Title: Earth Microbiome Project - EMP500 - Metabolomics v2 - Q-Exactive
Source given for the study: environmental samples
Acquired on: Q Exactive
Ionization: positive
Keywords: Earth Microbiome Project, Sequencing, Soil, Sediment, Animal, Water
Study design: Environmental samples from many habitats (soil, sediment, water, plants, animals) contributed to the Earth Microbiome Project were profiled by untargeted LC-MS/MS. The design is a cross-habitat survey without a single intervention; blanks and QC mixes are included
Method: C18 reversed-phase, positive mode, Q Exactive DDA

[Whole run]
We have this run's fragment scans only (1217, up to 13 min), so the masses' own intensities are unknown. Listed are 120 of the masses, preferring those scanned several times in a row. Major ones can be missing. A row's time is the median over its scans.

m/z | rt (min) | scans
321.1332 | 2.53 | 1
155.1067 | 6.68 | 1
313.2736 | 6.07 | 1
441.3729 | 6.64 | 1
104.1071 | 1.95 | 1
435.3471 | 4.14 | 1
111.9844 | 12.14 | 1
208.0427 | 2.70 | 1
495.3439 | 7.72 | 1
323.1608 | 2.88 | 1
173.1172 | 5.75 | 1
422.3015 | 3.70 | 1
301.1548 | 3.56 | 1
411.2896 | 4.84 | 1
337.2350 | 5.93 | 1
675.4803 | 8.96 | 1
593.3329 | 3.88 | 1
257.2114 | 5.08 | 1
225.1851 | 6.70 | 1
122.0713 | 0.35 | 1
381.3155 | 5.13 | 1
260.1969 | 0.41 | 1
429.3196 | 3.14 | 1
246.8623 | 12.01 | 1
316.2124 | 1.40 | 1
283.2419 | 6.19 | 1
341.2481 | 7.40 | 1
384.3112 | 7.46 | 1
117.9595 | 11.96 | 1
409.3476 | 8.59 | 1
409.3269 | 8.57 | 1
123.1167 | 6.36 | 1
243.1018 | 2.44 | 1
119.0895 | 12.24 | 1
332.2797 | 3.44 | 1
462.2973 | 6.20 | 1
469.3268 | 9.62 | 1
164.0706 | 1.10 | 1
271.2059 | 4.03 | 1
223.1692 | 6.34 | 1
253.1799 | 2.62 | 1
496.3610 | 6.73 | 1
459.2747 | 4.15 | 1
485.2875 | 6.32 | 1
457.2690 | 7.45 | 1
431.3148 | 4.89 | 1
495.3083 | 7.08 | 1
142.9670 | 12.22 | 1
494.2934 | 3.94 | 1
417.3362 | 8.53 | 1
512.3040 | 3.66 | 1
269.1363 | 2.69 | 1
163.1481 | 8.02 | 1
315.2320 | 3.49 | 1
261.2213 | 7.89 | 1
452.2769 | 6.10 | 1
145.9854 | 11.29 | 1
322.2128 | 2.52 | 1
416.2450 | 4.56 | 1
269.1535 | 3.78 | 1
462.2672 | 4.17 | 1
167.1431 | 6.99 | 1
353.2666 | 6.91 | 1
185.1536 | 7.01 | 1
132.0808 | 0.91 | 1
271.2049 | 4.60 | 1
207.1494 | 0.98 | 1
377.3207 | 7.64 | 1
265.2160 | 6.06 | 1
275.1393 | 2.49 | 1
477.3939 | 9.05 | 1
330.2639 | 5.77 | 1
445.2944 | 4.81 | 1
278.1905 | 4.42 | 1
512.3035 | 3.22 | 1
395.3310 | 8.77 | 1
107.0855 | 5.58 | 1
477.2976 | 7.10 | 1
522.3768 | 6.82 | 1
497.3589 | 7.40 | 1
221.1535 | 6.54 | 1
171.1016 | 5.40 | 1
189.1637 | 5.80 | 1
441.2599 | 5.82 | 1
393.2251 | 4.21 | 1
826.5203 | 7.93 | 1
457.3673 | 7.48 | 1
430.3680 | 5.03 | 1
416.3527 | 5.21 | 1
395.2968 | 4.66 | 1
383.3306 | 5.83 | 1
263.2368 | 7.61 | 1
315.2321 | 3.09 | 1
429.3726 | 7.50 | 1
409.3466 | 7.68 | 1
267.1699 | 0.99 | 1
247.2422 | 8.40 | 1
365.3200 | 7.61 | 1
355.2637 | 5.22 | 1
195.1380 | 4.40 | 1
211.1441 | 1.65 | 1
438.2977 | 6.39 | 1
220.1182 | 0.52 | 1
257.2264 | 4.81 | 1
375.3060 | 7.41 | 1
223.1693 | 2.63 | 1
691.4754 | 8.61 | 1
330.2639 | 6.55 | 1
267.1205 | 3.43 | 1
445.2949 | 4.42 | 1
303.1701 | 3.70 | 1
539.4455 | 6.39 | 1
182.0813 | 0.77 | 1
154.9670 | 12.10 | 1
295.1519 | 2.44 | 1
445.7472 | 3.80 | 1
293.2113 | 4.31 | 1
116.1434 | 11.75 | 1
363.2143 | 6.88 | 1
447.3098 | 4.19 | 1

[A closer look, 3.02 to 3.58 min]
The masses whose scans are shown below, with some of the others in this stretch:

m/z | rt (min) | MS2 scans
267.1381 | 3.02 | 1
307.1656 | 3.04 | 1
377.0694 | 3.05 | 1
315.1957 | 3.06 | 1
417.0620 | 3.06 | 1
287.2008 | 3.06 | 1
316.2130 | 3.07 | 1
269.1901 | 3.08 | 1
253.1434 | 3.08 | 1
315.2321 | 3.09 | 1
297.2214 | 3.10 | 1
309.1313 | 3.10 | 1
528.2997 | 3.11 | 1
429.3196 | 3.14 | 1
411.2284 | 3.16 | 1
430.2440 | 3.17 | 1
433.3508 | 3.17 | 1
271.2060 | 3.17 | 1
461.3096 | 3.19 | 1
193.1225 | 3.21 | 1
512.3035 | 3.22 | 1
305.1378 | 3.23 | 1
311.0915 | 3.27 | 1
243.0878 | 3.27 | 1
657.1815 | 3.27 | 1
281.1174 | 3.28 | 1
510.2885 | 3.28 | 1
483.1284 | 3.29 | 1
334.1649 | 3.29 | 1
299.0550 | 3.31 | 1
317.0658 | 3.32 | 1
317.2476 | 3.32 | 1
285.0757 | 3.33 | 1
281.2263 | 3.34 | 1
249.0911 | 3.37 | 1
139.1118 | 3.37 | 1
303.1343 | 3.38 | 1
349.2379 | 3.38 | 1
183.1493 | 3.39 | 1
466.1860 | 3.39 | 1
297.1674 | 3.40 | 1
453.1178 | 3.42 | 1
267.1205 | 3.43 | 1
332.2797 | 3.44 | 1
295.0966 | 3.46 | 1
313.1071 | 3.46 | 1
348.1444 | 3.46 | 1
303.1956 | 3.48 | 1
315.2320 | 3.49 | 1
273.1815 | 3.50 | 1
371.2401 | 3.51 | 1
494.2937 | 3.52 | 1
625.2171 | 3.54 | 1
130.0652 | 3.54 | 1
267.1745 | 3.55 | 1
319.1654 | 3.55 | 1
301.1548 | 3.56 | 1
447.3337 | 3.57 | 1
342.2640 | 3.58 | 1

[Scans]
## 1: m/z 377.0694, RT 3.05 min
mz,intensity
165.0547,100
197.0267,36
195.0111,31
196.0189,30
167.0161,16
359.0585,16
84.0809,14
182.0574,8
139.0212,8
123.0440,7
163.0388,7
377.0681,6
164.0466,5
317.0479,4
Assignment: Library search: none. Formula: undetermined. Losses from the precursor: H2O to 359.0585. Low-mass fragments fit 123.0440 C7H7O2+, 84.0809 C5H10N+.

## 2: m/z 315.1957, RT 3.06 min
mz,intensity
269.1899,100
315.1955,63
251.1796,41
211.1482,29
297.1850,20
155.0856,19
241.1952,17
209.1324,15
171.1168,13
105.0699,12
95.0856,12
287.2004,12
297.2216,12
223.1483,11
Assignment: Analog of 7beta,18-Dihydroxykaurenolide (C=C1CC23CC1CCC2C1(C)CCCC2(CO)C(=O)OC(C21)C3O); mass difference -18.0106, -H2O. That gives C20H27O3+. Treat the relationship as a lead only.
Fragment ions: 95.0856 C7H11+ | 105.0699 C8H9+ | 155.0856 C12H11+ | 171.1168 C13H15+ | 209.1324 C16H17+ | 211.1482 C16H19+ | 223.1483 C17H19+ | 241.1952 C18H25+ | 251.1796 C19H23+ | 269.1899 C19H25O+ | 287.2004 C19H27O2+ | 297.1850 C20H25O2+ | 315.1955 C20H27O3+ precursor

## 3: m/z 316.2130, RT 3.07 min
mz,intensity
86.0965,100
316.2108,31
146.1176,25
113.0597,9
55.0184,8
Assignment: Best ion formula, uncertain: C16H30NO5+. A better scan would help confirm this.
Fragment ions: 55.0184 C3H3O+ | 86.0965 C5H12N+ | 113.0597 C6H9O2+ | 146.1176 C7H16NO2+ | 316.2108 C16H30NO5+ precursor

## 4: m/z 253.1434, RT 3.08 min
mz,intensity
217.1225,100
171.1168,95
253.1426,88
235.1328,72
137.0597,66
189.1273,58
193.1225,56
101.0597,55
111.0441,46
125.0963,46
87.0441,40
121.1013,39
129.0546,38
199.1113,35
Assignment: The ion is C14H21O4+.
Fragment ions: 87.0441 C4H7O2+ | 101.0597 C5H9O2+ | 111.0441 C6H7O2+ | 125.0963 C8H13O+ | 129.0546 C6H9O3+ | 137.0597 C8H9O2+ | 171.1168 C13H15+ | 189.1273 C13H17O+ | 193.1225 C12H17O2+ | 199.1113 C14H15O+ | 217.1225 C14H17O2+ | 235.1328 C14H19O3+ | 253.1426 C14H21O4+ precursor

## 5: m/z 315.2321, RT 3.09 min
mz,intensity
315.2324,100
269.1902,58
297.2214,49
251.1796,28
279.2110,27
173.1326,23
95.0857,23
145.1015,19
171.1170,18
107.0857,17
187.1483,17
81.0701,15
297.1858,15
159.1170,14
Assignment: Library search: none. Formula: undetermined. Losses from the precursor: H2O to 297.2214, 2 H2O to 279.2110, C2H6O to 269.1902. Low-mass fragments fit 173.1326 C13H17+, 171.1170 C13H15+, 159.1170 C12H15+, 145.1015 C11H13+, 107.0857 C8H11+, 95.0857 C7H11+, 81.0701 C6H9+.

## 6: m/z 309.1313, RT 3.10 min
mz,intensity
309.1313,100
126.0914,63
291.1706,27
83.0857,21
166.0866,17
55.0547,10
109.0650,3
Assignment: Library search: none. Formula: undetermined. Low-mass fragments fit 166.0866 C9H12NO2+, 126.0914 C7H12NO+, 109.0650 C7H9O+, 83.0857 C6H11+, 55.0547 C4H7+.

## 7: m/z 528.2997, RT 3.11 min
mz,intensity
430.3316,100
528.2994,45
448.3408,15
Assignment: The ion is C27H46NO7S+. Likely class: Steroids and steroid derivatives.
Fragment ions: 430.3316 C27H44NO3+ | 448.3408 C27H46NO4+ | 528.2994 C27H46NO7S+ precursor

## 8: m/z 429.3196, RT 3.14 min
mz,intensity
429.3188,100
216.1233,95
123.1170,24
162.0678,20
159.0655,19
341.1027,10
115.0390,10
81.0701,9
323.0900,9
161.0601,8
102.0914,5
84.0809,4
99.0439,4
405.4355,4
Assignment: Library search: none. Formula: undetermined. Low-mass fragments fit 159.0655 C7H11O4+, 123.1170 C9H15+, 115.0390 C5H7O3+, 81.0701 C6H9+.

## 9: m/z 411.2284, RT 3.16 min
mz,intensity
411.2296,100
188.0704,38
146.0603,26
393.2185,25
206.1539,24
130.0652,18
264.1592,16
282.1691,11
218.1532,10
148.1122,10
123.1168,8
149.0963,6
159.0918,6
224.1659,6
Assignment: Ion C24H31N2O4+, likely [M+H]+ of C24H30N2O4; structure open. A better scan would help confirm this.
Fragment ions: 123.1168 C9H15+ | 130.0652 C9H8N+ | 146.0603 C9H8NO+ | 148.1122 C10H14N+ | 149.0963 C10H13O+ | 159.0918 C10H11N2+ | 188.0704 C11H10NO2+ | 206.1539 C13H20NO+ | 218.1532 C14H20NO+ | 264.1592 C15H22NO3+ | 282.1691 C15H24NO4+ | 393.2185 C24H29N2O3+ | 411.2296 C24H31N2O4+ precursor

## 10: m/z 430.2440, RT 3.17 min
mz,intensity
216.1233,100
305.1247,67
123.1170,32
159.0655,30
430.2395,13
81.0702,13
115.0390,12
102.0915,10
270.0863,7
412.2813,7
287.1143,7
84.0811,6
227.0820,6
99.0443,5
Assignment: Tentatively COC(=O)CCC(=O)OCCN1C(C)(C)CC(OC(=O)CCC(=O)OC)CC1(C)C (C21H35NO8, [M+H]+). A better scan would help confirm this.
Fragment ions: 81.0702 C6H9+ | 84.0811 C5H10N+ | 99.0443 C5H7O2+ | 102.0915 C5H12NO+ | 115.0390 C5H7O3+ | 123.1170 C9H15+ | 159.0655 C7H11O4+ | 216.1233 C10H18NO4+ | 430.2395 C21H36NO8+ precursor
Ranked candidates for C21H35NO8 [M+H]+: 0.61 COC(=O)CCC(=O)OCCN1C(C)(C)CC(OC(=O)CCC(=O)OC)CC1(C)C | 0.39 other

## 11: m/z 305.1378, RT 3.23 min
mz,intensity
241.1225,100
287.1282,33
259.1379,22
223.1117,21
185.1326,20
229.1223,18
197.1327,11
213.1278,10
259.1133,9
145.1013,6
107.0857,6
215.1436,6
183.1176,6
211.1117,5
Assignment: The ion is C17H21O5+.
Fragment ions: 107.0857 C8H11+ | 145.1013 C11H13+ | 183.1176 C14H15+ | 185.1326 C14H17+ | 197.1327 C15H17+ | 211.1117 C15H15O+ | 213.1278 C15H17O+ | 215.1436 C15H19O+ | 223.1117 C16H15O+ | 229.1223 C15H17O2+ | 241.1225 C16H17O2+ | 287.1282 C17H19O4+

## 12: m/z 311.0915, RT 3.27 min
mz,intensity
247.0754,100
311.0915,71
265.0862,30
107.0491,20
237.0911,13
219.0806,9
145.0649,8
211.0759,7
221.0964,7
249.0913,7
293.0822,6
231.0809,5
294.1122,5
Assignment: Ion C18H15O5+, likely [M+H]+ of C18H14O5; structure open.
Fragment ions: 107.0491 C7H7O+ | 145.0649 C10H9O+ | 211.0759 C14H11O2+ | 219.0806 C16H11O+ | 221.0964 C16H13O+ | 231.0809 C17H11O+ | 237.0911 C16H13O2+ | 247.0754 C17H11O2+ | 249.0913 C17H13O2+ | 265.0862 C17H13O3+ | 311.0915 C18H15O5+ precursor

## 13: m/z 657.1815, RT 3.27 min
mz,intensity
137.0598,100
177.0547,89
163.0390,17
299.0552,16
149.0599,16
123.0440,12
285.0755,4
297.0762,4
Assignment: The ion is C32H33O15+.
Fragment ions: 123.0440 C7H7O2+ | 137.0598 C8H9O2+ | 149.0599 C9H9O2+ | 163.0390 C9H7O3+ | 177.0547 C10H9O3+ | 285.0755 C16H13O5+ | 297.0762 C17H13O5+ | 299.0552 C16H11O6+

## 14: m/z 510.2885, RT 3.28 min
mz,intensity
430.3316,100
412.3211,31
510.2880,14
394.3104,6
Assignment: Best ion formula, uncertain: C27H44NO6S+. Likely class: Steroids and steroid derivatives.
Fragment ions: 412.3211 C27H42NO2+ | 430.3316 C27H44NO3+ | 510.2880 C27H44NO6S+ precursor

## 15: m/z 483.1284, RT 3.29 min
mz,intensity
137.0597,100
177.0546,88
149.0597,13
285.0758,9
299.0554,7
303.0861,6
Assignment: Ion C25H23O10+, likely [M+H]+ of C25H22O10; structure open.
Fragment ions: 137.0597 C8H9O2+ | 149.0597 C9H9O2+ | 177.0546 C10H9O3+ | 285.0758 C16H13O5+ | 299.0554 C16H11O6+ | 303.0861 C16H15O6+

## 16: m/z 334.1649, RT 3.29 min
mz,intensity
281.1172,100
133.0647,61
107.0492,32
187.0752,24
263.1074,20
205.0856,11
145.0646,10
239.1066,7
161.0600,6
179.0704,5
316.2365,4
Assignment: The ion is C18H24NO5+.
Fragment ions: 107.0492 C7H7O+ | 133.0647 C9H9O+ | 145.0646 C10H9O+ | 161.0600 C10H9O2+ | 179.0704 C10H11O3+ | 187.0752 C12H11O2+ | 205.0856 C12H13O3+ | 239.1066 C16H15O2+ | 263.1074 C18H15O2+ | 281.1172 C18H17O3+

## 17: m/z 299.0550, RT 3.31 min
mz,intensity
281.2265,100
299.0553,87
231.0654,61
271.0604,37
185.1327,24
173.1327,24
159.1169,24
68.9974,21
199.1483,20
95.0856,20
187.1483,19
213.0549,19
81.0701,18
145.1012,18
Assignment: Ion C16H11O6+, likely [M+H]+ of C16H10O6; structure open.

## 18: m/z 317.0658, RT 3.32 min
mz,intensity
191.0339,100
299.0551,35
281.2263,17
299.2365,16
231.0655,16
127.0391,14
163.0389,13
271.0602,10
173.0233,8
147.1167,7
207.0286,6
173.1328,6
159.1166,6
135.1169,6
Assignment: The ion is C16H13O7+.
Fragment ions: 127.0391 C6H7O3+ | 163.0389 C9H7O3+ | 191.0339 C10H7O4+ | 207.0286 C10H7O5+ | 231.0655 C13H11O4+ | 271.0602 C15H11O5+ | 299.0551 C16H11O6+

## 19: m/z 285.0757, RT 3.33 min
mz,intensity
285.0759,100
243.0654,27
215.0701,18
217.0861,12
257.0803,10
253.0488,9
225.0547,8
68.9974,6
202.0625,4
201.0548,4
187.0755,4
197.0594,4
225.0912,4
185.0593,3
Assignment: Ion C16H13O5+, likely [M+H]+ of C16H12O5; structure open.
Fragment ions: 68.9974 C3HO2+ | 185.0593 C12H9O2+ | 187.0755 C12H11O2+ | 197.0594 C13H9O2+ | 201.0548 C12H9O3+ | 202.0625 C12H10O3+• | 215.0701 C13H11O3+ | 225.0547 C14H9O3+ | 243.0654 C14H11O4+ | 253.0488 C15H9O4+ | 257.0803 C15H13O4+ | 285.0759 C16H13O5+ precursor

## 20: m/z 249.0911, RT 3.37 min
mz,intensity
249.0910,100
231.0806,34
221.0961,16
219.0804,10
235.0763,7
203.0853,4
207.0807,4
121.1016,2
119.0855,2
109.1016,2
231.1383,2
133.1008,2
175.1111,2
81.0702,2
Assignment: The ion is C17H13O2+.
Fragment ions: 203.0853 C16H11+ | 207.0807 C15H11O+ | 219.0804 C16H11O+ | 221.0961 C16H13O+ | 231.0806 C17H11O+ | 235.0763 C16H11O2+ | 249.0910 C17H13O2+ precursor

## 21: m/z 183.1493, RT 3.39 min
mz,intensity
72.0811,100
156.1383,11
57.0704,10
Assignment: Ion C10H19N2O+, likely [M+H]+ of C10H18N2O; structure open.
Fragment ions: 57.0704 C4H9+ | 72.0811 C4H10N+ | 156.1383 C9H18NO+

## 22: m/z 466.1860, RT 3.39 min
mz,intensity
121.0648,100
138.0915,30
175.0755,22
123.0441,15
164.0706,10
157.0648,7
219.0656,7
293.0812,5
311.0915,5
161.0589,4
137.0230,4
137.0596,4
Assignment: Ion C26H28NO7+, likely [M+H]+ of C26H27NO7; structure open.
Fragment ions: 121.0648 C8H9O+ | 123.0441 C7H7O2+ | 137.0230 C7H5O3+ | 137.0596 C8H9O2+ | 138.0915 C8H12NO+ | 157.0648 C11H9O+ | 161.0589 C10H9O2+ | 164.0706 C9H10NO2+ | 175.0755 C11H11O2+ | 219.0656 C12H11O4+ | 293.0812 C18H13O4+ | 311.0915 C18H15O5+
Ranked candidates for C26H27NO7 [M+H]+: 0.13 O=C(NCCc1ccc(O)cc1)C1Cc2cc(O)c(O)cc2C(c2ccc(O)c(O)c2)C1CO (in silico) | 0.87 other

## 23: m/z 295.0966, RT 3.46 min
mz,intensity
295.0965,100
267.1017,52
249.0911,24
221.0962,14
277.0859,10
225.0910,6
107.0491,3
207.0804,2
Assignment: The ion is C18H15O4+.
Fragment ions: 107.0491 C7H7O+ | 207.0804 C15H11O+ | 221.0962 C16H13O+ | 225.0910 C15H13O2+ | 249.0911 C17H13O2+ | 267.1017 C17H15O3+ | 277.0859 C18H13O3+ | 295.0965 C18H15O4+ precursor

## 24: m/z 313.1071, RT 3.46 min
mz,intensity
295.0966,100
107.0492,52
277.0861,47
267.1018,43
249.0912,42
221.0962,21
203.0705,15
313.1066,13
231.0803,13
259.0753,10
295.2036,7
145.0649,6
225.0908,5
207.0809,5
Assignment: The ion is C18H17O5+.
Fragment ions: 107.0492 C7H7O+ | 145.0649 C10H9O+ | 203.0705 C12H11O3+ | 207.0809 C15H11O+ | 221.0962 C16H13O+ | 225.0908 C15H13O2+ | 231.0803 C17H11O+ | 249.0912 C17H13O2+ | 259.0753 C18H11O2+ | 267.1018 C17H15O3+ | 277.0861 C18H13O3+ | 295.0966 C18H15O4+ | 313.1066 C18H17O5+ precursor

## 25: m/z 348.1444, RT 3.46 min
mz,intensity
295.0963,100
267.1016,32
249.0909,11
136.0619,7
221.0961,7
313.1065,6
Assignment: The ion is C18H22NO6+.
Fragment ions: 221.0961 C16H13O+ | 249.0909 C17H13O2+ | 267.1016 C17H15O3+ | 295.0963 C18H15O4+ | 313.1065 C18H17O5+

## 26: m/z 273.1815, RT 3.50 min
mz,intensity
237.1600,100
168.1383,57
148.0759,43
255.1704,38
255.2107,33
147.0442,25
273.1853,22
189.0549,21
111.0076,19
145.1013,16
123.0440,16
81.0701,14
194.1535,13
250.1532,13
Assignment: Ion C13H25N2O4+, likely [M+H]+ of C13H24N2O4; structure open. A better scan would help confirm this.
Fragment ions: 81.0701 C6H9+ | 111.0076 C5H3O3+ | 123.0440 C7H7O2+ | 145.1013 C11H13+ | 147.0442 C9H7O2+ | 148.0759 C9H10NO+ | 168.1383 C10H18NO+ | 194.1535 C12H20NO+ | 237.1600 C13H21N2O2+ | 255.1704 C13H23N2O3+

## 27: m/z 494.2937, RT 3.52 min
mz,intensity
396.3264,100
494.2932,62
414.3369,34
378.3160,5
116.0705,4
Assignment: The ion is C27H44NO5S+. Likely class: Steroids and steroid derivatives.
Fragment ions: 116.0705 C5H10NO2+ | 396.3264 C27H42NO+ | 414.3369 C27H44NO2+ | 494.2932 C27H44NO5S+ precursor

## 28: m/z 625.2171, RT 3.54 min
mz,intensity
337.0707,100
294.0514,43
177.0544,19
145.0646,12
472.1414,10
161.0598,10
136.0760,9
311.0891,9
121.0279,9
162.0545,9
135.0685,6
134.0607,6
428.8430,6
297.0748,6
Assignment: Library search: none. Formula: undetermined. Low-mass fragments fit 136.0760 C8H10NO+, 121.0279 C7H5O2+.

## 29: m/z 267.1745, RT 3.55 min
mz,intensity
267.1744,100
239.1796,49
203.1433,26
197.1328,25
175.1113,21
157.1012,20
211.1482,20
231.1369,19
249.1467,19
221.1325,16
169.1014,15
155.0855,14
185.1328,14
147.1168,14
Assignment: The ion is C19H23O+.
Fragment ions: 147.1168 C11H15+ | 155.0855 C12H11+ | 157.1012 C12H13+ | 169.1014 C13H13+ | 175.1113 C12H15O+ | 185.1328 C14H17+ | 197.1328 C15H17+ | 203.1433 C14H19O+ | 211.1482 C16H19+ | 221.1325 C17H17+ | 239.1796 C18H23+ | 267.1744 C19H23O+ precursor

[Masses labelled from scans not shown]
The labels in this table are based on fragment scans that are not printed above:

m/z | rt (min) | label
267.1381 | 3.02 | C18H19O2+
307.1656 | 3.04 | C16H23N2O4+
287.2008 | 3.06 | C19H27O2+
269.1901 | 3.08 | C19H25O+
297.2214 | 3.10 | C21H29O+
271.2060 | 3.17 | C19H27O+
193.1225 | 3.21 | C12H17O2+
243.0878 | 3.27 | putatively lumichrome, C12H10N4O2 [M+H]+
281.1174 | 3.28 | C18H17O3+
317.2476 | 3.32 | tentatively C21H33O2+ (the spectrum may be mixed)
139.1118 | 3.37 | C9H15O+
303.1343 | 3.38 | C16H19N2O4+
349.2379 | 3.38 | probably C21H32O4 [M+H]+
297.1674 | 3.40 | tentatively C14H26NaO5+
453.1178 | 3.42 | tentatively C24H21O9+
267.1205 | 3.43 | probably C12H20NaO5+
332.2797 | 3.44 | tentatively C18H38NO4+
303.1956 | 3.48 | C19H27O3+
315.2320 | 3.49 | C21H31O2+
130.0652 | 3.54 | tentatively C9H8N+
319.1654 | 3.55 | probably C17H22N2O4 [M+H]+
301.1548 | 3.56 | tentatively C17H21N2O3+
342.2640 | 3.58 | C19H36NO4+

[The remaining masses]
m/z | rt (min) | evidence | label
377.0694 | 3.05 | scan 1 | unknown
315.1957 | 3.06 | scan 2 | C20H27O3+
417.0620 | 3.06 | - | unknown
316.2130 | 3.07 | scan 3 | tentatively C16H30NO5+
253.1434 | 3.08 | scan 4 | C14H21O4+
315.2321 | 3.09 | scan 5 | unknown
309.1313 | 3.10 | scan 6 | unknown
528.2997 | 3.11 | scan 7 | C27H46NO7S+
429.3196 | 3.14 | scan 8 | unknown
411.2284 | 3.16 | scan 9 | probably C24H30N2O4 [M+H]+
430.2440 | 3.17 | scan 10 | tentatively COC(=O)CCC(=O)OCCN1C(C)(C)CC(OC(=O)CCC(=O)OC)CC1(C)C, C21H35NO8 [M+H]+, usually a lab contaminant
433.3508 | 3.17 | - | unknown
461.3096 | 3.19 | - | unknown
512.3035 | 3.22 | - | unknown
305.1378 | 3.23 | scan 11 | C17H21O5+
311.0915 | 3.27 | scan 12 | probably C18H14O5 [M+H]+
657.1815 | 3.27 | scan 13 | C32H33O15+
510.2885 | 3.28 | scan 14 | tentatively C27H44NO6S+
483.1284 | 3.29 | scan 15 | probably C25H22O10 [M+H]+
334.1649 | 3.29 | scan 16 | C18H24NO5+
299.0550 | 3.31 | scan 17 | probably C16H10O6 [M+H]+
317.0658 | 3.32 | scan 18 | C16H13O7+
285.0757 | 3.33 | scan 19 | probably C16H12O5 [M+H]+
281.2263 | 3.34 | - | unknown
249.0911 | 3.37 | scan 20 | C17H13O2+
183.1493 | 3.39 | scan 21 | probably C10H18N2O [M+H]+
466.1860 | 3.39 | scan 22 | probably C26H27NO7 [M+H]+
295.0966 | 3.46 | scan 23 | C18H15O4+
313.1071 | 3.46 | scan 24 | C18H17O5+
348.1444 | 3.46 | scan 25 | C18H22NO6+
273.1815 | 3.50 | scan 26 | probably C13H24N2O4 [M+H]+
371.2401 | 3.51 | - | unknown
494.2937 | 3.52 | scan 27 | C27H44NO5S+
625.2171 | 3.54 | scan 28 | unknown
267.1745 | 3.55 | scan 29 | C19H23O+
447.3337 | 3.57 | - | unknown